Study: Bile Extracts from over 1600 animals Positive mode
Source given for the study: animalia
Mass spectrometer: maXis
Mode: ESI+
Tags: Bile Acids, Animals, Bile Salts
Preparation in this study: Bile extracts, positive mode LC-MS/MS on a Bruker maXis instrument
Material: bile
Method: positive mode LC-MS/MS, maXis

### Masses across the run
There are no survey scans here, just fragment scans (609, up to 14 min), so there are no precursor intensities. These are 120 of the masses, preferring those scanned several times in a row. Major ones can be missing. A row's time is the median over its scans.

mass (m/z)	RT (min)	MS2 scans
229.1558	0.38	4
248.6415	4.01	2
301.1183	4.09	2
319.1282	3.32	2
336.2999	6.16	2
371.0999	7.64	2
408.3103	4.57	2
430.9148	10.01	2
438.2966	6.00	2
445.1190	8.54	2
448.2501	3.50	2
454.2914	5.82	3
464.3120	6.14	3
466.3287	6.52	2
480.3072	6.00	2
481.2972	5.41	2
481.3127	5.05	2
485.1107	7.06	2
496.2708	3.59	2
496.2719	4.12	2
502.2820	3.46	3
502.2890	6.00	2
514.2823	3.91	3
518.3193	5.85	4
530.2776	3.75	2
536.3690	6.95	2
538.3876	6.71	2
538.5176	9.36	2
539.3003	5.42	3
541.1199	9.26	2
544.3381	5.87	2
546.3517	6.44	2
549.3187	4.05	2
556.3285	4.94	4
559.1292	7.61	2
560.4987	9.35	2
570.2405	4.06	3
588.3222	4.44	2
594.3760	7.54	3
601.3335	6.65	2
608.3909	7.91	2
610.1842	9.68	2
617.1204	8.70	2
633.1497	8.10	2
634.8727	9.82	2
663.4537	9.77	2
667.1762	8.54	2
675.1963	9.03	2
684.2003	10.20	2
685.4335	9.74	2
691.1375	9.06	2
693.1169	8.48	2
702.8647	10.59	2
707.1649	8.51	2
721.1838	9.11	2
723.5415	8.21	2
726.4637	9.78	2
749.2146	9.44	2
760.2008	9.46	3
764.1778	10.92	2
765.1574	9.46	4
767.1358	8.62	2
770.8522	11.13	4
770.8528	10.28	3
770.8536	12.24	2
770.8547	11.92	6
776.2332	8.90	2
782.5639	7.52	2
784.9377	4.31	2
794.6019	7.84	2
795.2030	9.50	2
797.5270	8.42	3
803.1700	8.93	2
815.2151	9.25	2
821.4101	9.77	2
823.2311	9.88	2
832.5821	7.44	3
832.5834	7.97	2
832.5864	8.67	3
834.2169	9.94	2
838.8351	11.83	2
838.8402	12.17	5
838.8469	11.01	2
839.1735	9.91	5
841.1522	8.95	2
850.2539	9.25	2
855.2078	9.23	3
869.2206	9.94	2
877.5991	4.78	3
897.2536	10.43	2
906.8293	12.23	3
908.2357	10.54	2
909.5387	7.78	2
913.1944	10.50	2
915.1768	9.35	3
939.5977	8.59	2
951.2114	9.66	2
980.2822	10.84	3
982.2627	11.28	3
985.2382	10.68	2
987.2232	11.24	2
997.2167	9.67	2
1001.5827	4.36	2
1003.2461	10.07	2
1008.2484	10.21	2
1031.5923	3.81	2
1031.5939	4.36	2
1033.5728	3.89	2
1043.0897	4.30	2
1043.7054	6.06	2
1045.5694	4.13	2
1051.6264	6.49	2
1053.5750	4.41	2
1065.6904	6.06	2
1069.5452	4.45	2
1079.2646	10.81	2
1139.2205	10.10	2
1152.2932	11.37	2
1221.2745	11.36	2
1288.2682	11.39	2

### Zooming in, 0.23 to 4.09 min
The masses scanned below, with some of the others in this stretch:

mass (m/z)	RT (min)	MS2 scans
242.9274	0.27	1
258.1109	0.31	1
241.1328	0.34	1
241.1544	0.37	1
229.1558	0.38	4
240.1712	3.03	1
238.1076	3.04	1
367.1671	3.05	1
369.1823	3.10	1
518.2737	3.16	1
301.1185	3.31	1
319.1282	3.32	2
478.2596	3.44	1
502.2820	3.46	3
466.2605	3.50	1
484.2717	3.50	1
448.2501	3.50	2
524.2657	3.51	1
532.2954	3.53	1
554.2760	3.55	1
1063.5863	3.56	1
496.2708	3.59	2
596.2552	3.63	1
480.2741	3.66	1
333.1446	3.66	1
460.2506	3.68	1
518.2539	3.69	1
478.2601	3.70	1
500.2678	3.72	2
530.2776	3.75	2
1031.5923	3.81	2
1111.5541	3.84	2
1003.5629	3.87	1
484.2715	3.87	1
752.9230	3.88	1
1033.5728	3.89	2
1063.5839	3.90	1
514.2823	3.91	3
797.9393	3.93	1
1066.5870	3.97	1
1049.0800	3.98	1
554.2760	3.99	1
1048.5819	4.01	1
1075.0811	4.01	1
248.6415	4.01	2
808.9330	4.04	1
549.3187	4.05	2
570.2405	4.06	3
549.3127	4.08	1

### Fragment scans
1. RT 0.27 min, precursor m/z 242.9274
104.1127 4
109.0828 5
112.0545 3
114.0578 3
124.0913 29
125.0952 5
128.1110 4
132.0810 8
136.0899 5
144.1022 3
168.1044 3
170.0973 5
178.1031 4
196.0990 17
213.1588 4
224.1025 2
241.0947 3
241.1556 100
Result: Unassigned.

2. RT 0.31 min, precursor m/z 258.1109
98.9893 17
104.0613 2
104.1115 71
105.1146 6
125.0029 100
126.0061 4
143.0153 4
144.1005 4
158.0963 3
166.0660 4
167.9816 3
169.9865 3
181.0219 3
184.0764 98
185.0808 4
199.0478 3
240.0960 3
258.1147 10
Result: Composition C8H21NO6P+; not identified further. A better scan would help confirm this. Some main peaks are unassigned, so the spectrum may be mixed.

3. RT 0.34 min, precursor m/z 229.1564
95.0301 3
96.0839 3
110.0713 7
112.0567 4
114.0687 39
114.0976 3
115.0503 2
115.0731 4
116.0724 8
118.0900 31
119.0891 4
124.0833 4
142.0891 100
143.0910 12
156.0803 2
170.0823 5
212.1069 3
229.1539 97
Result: Composition C11H21N2O3+; not identified further. A better scan would help confirm this. Some main peaks are unassigned, so the spectrum may be mixed.

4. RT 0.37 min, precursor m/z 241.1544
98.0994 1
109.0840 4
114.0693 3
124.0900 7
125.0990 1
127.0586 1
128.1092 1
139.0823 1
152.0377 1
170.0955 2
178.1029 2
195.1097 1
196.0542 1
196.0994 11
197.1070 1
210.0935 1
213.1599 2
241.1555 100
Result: Composition C12H21N2O3+; not identified further. A better scan would help confirm this.

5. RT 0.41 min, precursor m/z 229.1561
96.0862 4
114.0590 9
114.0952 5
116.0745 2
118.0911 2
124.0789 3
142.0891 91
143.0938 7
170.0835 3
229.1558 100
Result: Tentative composition C11H21N2O3+. A better scan would help confirm this.

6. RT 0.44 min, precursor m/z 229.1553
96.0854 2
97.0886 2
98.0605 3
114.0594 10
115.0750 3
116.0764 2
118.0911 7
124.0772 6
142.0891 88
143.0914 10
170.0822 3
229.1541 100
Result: Tentative composition C11H21N2O3+. A better scan would help confirm this. Some main peaks are unassigned, so the spectrum may be mixed.

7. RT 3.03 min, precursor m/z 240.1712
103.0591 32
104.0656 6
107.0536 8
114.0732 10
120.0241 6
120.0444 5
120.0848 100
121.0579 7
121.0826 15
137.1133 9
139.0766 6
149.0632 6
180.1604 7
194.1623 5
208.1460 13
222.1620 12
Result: Mass differences fit H2O to 222.1620, CH4O to 208.1460.

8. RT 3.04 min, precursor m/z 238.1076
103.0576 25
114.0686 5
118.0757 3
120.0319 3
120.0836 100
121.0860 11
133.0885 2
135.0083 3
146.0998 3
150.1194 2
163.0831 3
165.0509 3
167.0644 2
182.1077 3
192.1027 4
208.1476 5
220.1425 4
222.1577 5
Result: Composition C12H16NO4+; not identified further. A better scan would help confirm this. Some main peaks are unassigned, so the spectrum may be mixed.

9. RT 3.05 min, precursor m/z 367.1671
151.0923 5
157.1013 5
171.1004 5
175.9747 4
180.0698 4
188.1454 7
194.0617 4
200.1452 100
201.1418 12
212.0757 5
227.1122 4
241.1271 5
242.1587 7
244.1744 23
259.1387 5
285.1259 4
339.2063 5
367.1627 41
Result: Formula candidates: C18H27N2O4S+ 0.21.

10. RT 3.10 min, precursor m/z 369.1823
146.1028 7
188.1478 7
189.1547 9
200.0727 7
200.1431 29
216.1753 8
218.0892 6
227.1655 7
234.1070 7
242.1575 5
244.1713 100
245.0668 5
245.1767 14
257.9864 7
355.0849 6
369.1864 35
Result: Formula candidates: C18H29N2O4S+ 0.09.

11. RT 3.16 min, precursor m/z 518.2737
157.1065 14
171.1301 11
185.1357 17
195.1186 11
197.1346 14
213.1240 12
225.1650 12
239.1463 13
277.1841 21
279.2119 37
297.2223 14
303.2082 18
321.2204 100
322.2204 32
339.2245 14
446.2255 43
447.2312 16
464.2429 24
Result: Mass differences fit 3 H2O to 464.2429.

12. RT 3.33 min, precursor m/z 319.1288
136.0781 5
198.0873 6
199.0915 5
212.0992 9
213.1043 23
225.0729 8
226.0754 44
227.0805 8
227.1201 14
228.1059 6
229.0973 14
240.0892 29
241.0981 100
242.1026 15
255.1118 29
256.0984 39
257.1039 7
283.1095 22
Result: Ion C16H19N2O5+, likely [M+H]+ of C16H18N2O5; structure open. Estimated probability 0.93.
Ranked candidates for C16H18N2O5 [M+H]+: C=CC1=C(C)C(O)(C=C2NC(=O)C(CCC(=O)O)=C2C)NC1=O 0.10 | C=CC1=C(C)C(=O)NC1(O)C=C1NC(=O)C(CCC(=O)O)=C1C 0.08 | C=CC1=C(C)C(=O)NC1=CC1(O)NC(=O)C(CCC(=O)O)=C1C 0.05 | other 0.77
Peaks: 283.1095 C16H15N2O3+ (2 H2O lost) | 256.0984 C15H14NO3+ (CH5NO2 lost) | 255.1118 C15H15N2O2+ (CH2O2 + H2O lost) | 241.0981 C14H13N2O2+ (C2H6O3 lost) | 229.0973 C13H13N2O2+ (C3H6O3 lost) | 227.1201 C14H15N2O+ (C2H4O4 lost) | 213.1043 C13H13N2O+ (C3H6O4 lost)

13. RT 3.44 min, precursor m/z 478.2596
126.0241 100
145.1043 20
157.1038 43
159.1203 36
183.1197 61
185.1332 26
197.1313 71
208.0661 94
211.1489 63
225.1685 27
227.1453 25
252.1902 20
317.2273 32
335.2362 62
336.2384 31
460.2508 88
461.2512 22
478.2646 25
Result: Ion C26H40NO5S+, likely [M+H-2H2O]+ of C26H43NO7S; structure open. Estimated probability 0.72.
Peaks: 478.2646 precursor | 460.2508 C26H38NO4S+ (H2O lost) | 335.2362 C24H31O+ | 225.1685 C14H25S+ | 211.1489 C16H19+ | 208.0661 C7H14NO4S+ | 197.1313 C15H17+ | 185.1332 C14H17+ | 183.1197 C11H19S+ | 159.1203 C9H19S+ | 157.1038 C9H17S+ | 145.1043 C8H17S+

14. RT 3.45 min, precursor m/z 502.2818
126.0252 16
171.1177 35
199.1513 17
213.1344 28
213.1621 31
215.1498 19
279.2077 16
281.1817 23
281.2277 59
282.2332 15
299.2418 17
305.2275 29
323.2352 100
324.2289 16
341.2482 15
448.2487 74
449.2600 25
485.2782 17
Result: Tentatively CC(CC(=O)NCCS(=O)(=O)O)C1CCC2C3C(O)CC4CC(O)CCC4(C)C3CC(O)C12C (C25H43NO7S, [M+H]+). Estimated probability 0.53.
Ranked candidates for C25H43NO7S [M+H]+: CC(CC(=O)NCCS(=O)(=O)O)C1CCC2C3C(O)CC4CC(O)CCC4(C)C3CC(O)C12C 0.53 | CC12CCC(O)CC1CC(O)C1C2CC(O)C2(C)C(CCCC(=O)NCCS(=O)(=O)O)CCC12 0.07 | other 0.40
Peaks: 323.2352 C23H31O+ | 299.2418 C18H35OS+ | 281.2277 C18H33S+ | 213.1621 C16H21+ | 199.1513 C12H23S+ | 171.1177 C13H15+

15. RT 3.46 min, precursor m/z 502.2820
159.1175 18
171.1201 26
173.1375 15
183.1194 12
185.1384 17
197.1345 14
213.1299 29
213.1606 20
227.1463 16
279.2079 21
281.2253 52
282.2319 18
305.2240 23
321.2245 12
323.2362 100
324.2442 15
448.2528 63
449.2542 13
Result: [M+H]+ of C25H43NO7S; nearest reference CC(CC(=O)NCCS(=O)(=O)O)C1CCC2C3C(O)CC4CC(O)CCC4(C)C3CC(O)C12C, or a close isomer.
Peaks: 448.2528 C25H38NO4S+ (3 H2O lost) | 323.2362 C23H31O+ | 305.2240 C23H29+ | 227.1463 C13H23OS+ | 213.1299 C12H21OS+ | 173.1375 C10H21S+ | 171.1201 C10H19S+ | 159.1175 C12H15+

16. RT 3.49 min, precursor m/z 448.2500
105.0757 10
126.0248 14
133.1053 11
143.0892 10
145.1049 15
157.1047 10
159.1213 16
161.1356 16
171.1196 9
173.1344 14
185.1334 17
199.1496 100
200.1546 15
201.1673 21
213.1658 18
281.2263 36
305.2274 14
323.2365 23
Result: Level 3: related to the [M+H-2H2O]+ ion of a known compound, CC(CC(=O)NCCS(=O)(=O)O)C1CCC2C3C(O)CC4CC(O)CCC4(C)C3CCC12C, with -H2 (-2.0157 Da). (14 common, 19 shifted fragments) Ion formula C25H38NO4S+. The scaffold is a hypothesis.
Peaks: 323.2365 C23H31O+ (C2H7NO3S lost) | 281.2263 C21H29+ (C4H9NO4S lost) | 201.1673 C12H25S+ | 199.1496 C15H19+ | 185.1334 C14H17+ | 173.1344 C13H17+ | 171.1196 C10H19S+ | 161.1356 C9H21S+ | 159.1213 C9H19S+ | 157.1047 C9H17S+ | 145.1049 C8H17S+ | 133.1053 C7H17S+

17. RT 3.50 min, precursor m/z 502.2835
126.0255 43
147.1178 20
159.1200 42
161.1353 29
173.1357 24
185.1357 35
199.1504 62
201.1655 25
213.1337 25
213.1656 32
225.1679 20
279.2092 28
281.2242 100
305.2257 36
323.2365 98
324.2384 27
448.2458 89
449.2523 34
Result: Ion C25H44NO7S+, likely [M+H]+ of C25H43NO7S; structure open. Estimated probability 0.96. Likely class: Steroids and steroid derivatives.
Ranked candidates for C25H43NO7S [M+H]+: CC(CC(=O)NCCS(=O)(=O)O)C1CCC2C3C(O)C(O)C4CC(O)CCC4(C)C3CCC12C (in silico) 0.21 | CC12CCC(O)CC1CC(O)C1C2CC(O)C2(C)C(CCCC(=O)NCCS(=O)(=O)O)CCC12 0.05 | CC(CC(=O)NCCS(=O)(=O)O)C1CCC2C3C(O)CC4CC(O)CCC4(C)C3CC(O)C12C 0.03 | other 0.71
Peaks: 323.2365 C23H31O+ | 305.2257 C23H29+ | 225.1679 C14H25S+ | 185.1357 C11H21S+ | 173.1357 C10H21S+ | 161.1353 C9H21S+ | 159.1200 C9H19S+ | 147.1178 C11H15+

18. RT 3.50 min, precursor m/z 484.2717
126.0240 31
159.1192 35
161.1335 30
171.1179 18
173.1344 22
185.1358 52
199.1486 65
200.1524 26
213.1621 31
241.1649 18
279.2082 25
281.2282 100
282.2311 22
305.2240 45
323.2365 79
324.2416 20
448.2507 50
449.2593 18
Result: Comes out with scan 14, and together they fit one molecule, C25H43NO7S, as [M+H]+ there and [M+H-H2O]+ here. So this ion is probably C25H42NO6S+.
Peaks: 448.2507 C25H38NO4S+ (2 H2O lost) | 323.2365 C23H31O+ | 305.2240 C23H29+ | 213.1621 C16H21+ | 199.1486 C15H19+ | 185.1358 C11H21S+ | 173.1344 C13H17+ | 171.1179 C13H15+ | 161.1335 C12H17+ | 159.1192 C9H19S+

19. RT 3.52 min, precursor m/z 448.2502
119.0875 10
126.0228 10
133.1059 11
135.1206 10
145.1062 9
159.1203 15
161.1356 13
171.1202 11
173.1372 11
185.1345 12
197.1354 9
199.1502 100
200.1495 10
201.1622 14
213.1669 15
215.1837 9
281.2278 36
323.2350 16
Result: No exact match. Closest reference: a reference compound, CC(CC(=O)NCCS(=O)(=O)O)C1CCC2C3C(O)CC4CC(O)CCC4(C)C3CCC12C ([M+H-2H2O]+ 450.2673), shifted by -2.0157 (-H2). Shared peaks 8, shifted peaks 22. Ion formula C25H38NO4S+. The link is tentative.
Peaks: 323.2350 C23H31O+ (C2H7NO3S lost) | 215.1837 C13H27S+ | 213.1669 C13H25S+ | 201.1622 C15H21+ | 197.1354 C12H21S+ | 173.1372 C10H21S+ | 171.1202 C10H19S+ | 161.1356 C9H21S+ | 159.1203 C9H19S+ | 145.1062 C8H17S+ | 133.1059 C7H17S+ | 126.0228 C2H8NO3S+ | 119.0875 C6H15S+

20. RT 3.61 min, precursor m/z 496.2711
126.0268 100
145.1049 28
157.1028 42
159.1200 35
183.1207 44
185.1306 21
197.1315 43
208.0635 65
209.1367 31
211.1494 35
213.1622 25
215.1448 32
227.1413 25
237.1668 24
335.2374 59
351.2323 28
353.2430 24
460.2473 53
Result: Composition C26H42NO6S+; not identified further. Estimated probability 0.97.
Ranked candidates: CC(CCC(=O)NCCS(=O)(=O)O)C1CCC2C3=CCC4CC(O)CCC4(C)C3=CC(O)C21C as [M+H]+ (in silico) 0.09 | 7-oxo-taurodeoxycholate, CC(CCC(=O)NCCS(=O)(=O)O)C1CCC2C3C(=O)CC4CC(O)CCC4(C)C3CC(O)C12C as [M+H-H2O]+ 0.05 | other 0.86
Peaks: 351.2323 C24H31O2+ | 335.2374 C24H31O+ | 237.1668 C15H25S+ | 227.1413 C16H19O+ | 213.1622 C16H21+ | 211.1494 C16H19+ | 208.0635 C7H14NO4S+ | 197.1315 C15H17+ | 183.1207 C11H19S+ | 159.1200 C9H19S+ | 157.1028 C12H13+ | 145.1049 C8H17S+

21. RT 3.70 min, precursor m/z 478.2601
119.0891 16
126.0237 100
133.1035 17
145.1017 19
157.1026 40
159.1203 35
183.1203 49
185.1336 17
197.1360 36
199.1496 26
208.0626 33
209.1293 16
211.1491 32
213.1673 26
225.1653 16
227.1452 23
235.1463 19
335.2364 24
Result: Composition C26H40NO5S+; not identified further. Estimated probability 0.99.
Peaks: 335.2364 C24H31O+ | 235.1463 C18H19+ | 225.1653 C17H21+ | 213.1673 C13H25S+ | 211.1491 C16H19+ | 199.1496 C15H19+ | 197.1360 C12H21S+ | 185.1336 C14H17+ | 183.1203 C11H19S+ | 159.1203 C9H19S+ | 157.1026 C12H13+ | 145.1017 C11H13+ | 133.1035 C7H17S+ | 119.0891 C6H15S+

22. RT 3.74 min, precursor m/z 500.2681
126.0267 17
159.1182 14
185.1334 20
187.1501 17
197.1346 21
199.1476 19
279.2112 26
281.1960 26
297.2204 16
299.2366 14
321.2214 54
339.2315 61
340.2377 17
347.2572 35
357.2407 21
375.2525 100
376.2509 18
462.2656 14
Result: Tentative composition C25H42NO7S+. Estimated probability 0.67.
Ranked candidates for C25H41NO7S [M+H]+: CC(CC(=O)NCCS(=O)(=O)O)C1CCC2C3C(O)C(O)C4CC(=O)CCC4(C)C3CCC12C (in silico) 0.08 | CC(CC(=O)NCCS(=O)(=O)O)C1CCC2C3C(O)CC4CC(O)CCC4(C)C3CC(=O)C12C (in silico) 0.03 | other 0.89
Peaks: 375.2525 C23H35O4+ (C2H7NO3S lost) | 357.2407 C23H33O3+ | 347.2572 C22H35O3+ (C3H7NO4S lost) | 339.2315 C23H31O2+ | 321.2214 C23H29O+ | 299.2366 C21H31O+ | 297.2204 C21H29O+ | 199.1476 C15H19+ | 185.1334 C14H17+ | 159.1182 C12H15+

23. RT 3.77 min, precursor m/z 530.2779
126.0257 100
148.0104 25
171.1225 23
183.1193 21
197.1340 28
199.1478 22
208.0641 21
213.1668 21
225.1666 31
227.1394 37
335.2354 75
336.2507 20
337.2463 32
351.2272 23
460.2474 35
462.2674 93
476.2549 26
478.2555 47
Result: Tentative composition C26H44NO8S+. Estimated probability 0.54.
Peaks: 335.2354 C24H31O+ | 225.1666 C14H25S+ | 213.1668 C13H25S+ | 208.0641 C7H14NO4S+ | 199.1478 C15H19+ | 197.1340 C15H17+ | 183.1193 C11H19S+

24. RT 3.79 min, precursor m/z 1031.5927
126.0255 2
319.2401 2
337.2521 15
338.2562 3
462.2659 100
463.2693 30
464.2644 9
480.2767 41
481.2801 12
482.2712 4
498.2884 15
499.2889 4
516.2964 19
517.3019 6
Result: Composition C52H91N2O14S2+; not identified further. Estimated probability 1.00. Likely class: Steroids and steroid derivatives.

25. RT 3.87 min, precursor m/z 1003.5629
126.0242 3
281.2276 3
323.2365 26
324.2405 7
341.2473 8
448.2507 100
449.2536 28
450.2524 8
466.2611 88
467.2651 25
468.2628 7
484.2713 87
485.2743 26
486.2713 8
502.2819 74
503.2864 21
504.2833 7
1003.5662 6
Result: Composition C50H87N2O14S2+; not identified further. Estimated probability 0.94.

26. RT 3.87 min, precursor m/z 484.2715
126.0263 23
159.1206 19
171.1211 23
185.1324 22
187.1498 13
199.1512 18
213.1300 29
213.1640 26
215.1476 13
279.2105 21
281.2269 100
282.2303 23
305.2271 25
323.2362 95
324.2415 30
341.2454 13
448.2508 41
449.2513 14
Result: Composition C25H42NO6S+; not identified further. Estimated probability 1.00.
Peaks: 448.2508 C25H38NO4S+ (2 H2O lost) | 341.2454 C23H33O2+ | 323.2362 C23H31O+ | 305.2271 C23H29+ | 281.2269 C21H29+ | 215.1476 C12H23OS+ | 213.1640 C16H21+ | 213.1300 C12H21OS+ | 199.1512 C12H23S+ | 187.1498 C14H19+ | 185.1324 C14H17+ | 171.1211 C10H19S+ | 159.1206 C9H19S+

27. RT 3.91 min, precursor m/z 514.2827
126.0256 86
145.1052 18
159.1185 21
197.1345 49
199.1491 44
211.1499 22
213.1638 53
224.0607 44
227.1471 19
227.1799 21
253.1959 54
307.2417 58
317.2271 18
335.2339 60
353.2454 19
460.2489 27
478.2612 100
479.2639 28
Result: Ion C26H44NO7S+, likely [M+H]+ of C26H43NO7S; structure open. Estimated probability 0.92.
Ranked candidates for C26H43NO7S [M+H]+: CC(=CCC(=O)NCCS(=O)(=O)O)C1CCC2C3C(O)C(O)C4CC(O)CCC4(C)C3CCC12C (in silico) 0.17 | CC(=CCC(=O)NCCS(=O)(=O)O)C1CCC2C3C(O)CC4CC(O)CCC4(C)C3CC(O)C12C (in silico) 0.04 | other 0.79
Peaks: 478.2612 C26H40NO5S+ (2 H2O lost) | 353.2454 C24H33O2+ | 317.2271 C24H29+ | 307.2417 C23H31+ | 253.1959 C19H25+ | 227.1799 C17H23+ | 227.1471 C13H23OS+ | 224.0607 C7H14NO5S+ | 213.1638 C16H21+ | 199.1491 C15H19+ | 159.1185 C12H15+ | 145.1052 C8H17S+

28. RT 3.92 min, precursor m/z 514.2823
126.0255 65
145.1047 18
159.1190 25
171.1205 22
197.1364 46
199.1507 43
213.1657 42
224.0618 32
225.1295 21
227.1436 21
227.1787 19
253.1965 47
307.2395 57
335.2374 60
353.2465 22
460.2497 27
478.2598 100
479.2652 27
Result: Ion C26H44NO7S+, likely [M+H]+ of C26H43NO7S; structure open. Estimated probability 0.92.
Ranked candidates for C26H43NO7S [M+H]+: CC(=CCC(=O)NCCS(=O)(=O)O)C1CCC2C3C(O)C(O)C4CC(O)CCC4(C)C3CCC12C (in silico) 0.17 | CC(=CCC(=O)NCCS(=O)(=O)O)C1CCC2C3C(O)CC4CC(O)CCC4(C)C3CC(O)C12C (in silico) 0.04 | other 0.79
Peaks: 478.2598 C26H40NO5S+ (2 H2O lost) | 353.2465 C24H33O2+ | 335.2374 C24H31O+ | 227.1787 C17H23+ | 227.1436 C16H19O+ | 199.1507 C12H23S+ | 197.1364 C12H21S+ | 171.1205 C10H19S+ | 159.1190 C9H19S+ | 145.1047 C8H17S+

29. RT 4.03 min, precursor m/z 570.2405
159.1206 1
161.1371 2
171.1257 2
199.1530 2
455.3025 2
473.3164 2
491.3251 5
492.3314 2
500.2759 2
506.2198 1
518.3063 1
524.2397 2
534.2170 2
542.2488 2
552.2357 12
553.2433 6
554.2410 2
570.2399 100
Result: Mass differences fit H2O to 552.2357, CO to 542.2488, CH2O2 to 524.2397.

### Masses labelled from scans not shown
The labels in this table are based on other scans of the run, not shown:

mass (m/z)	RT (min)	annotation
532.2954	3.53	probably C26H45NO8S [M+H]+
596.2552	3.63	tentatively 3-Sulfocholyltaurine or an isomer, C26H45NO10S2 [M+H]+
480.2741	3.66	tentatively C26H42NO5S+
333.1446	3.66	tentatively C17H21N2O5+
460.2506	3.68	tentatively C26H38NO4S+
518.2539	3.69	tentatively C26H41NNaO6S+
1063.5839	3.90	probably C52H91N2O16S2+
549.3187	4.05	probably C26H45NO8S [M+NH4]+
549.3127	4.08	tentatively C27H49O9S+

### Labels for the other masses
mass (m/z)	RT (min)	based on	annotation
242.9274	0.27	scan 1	no label
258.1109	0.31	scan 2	probably C8H21NO6P+ (the spectrum may be mixed)
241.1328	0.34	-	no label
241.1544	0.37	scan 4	probably C12H21N2O3+
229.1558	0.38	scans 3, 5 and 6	probably C11H21N2O3+ (the spectrum may be mixed)
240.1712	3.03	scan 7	no label
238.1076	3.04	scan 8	probably C12H16NO4+ (the spectrum may be mixed)
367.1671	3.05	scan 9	no label
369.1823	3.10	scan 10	no label
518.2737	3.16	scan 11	no label
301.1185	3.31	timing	probably [M+H-H2O]+ of the molecule that gives 319.1282 (C16H18N2O5)
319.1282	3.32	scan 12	probably C16H18N2O5 [M+H]+
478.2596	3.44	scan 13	probably C26H43NO7S [M+H-2H2O]+
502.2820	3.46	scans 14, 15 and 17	tentatively CC(CC(=O)NCCS(=O)(=O)O)C1CCC2C3C(O)CC4CC(O)CCC4(C)C3CC(O)C12C, C25H43NO7S [M+H]+
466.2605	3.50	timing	probably [M+H-2H2O]+ of the molecule that gives 502.2820 (C25H43NO7S)
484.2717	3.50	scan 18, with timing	probably [M+H-H2O]+ of the molecule that gives 502.2820 (C25H43NO7S)
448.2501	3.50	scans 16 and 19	C25H38NO4S+
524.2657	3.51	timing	probably [M+Na]+ of the molecule that gives 502.2820 (C25H43NO7S)
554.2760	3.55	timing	probably [M+Na]+ of the molecule that gives 532.2954 (C26H45NO8S)
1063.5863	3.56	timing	probably [2M+H]+ of the molecule that gives 532.2954 (C26H45NO8S)
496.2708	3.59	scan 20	C26H42NO6S+
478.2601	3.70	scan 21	C26H40NO5S+
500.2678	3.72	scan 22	tentatively C25H42NO7S+
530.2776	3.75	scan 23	tentatively C26H44NO8S+
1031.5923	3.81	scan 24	C52H91N2O14S2+
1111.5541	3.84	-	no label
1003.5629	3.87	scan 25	C50H87N2O14S2+
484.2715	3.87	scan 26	C25H42NO6S+
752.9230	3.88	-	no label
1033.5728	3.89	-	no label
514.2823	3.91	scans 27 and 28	probably C26H43NO7S [M+H]+
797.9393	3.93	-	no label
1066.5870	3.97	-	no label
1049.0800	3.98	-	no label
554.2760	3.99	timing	probably [M+Na]+ of the molecule that gives 549.3187 (C26H45NO8S)
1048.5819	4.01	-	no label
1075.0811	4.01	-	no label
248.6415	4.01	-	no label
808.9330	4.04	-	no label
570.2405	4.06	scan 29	no label

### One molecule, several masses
- At 3.32 min, 2 masses probably come from one molecule, C16H18N2O5: 319.1282 [M+H]+ and 301.1185 [M+H-H2O]+.
- At 3.46 min, 4 masses probably come from one molecule, tentatively CC(CC(=O)NCCS(=O)(=O)O)C1CCC2C3C(O)CC4CC(O)CCC4(C)C3CC(O)C12C (C25H43NO7S): 502.2820 [M+H]+, 524.2657 [M+Na]+, 484.2717 [M+H-H2O]+ and 466.2605 [M+H-2H2O]+.
- At 3.53 min, 3 masses probably come from one molecule, C26H45NO8S: 532.2954 [M+H]+, 554.2760 [M+Na]+ and 1063.5863 [2M+H]+.
- At 4.05 min, 2 masses probably come from one molecule, C26H45NO8S: 549.3187 [M+NH4]+ and 554.2760 [M+Na]+.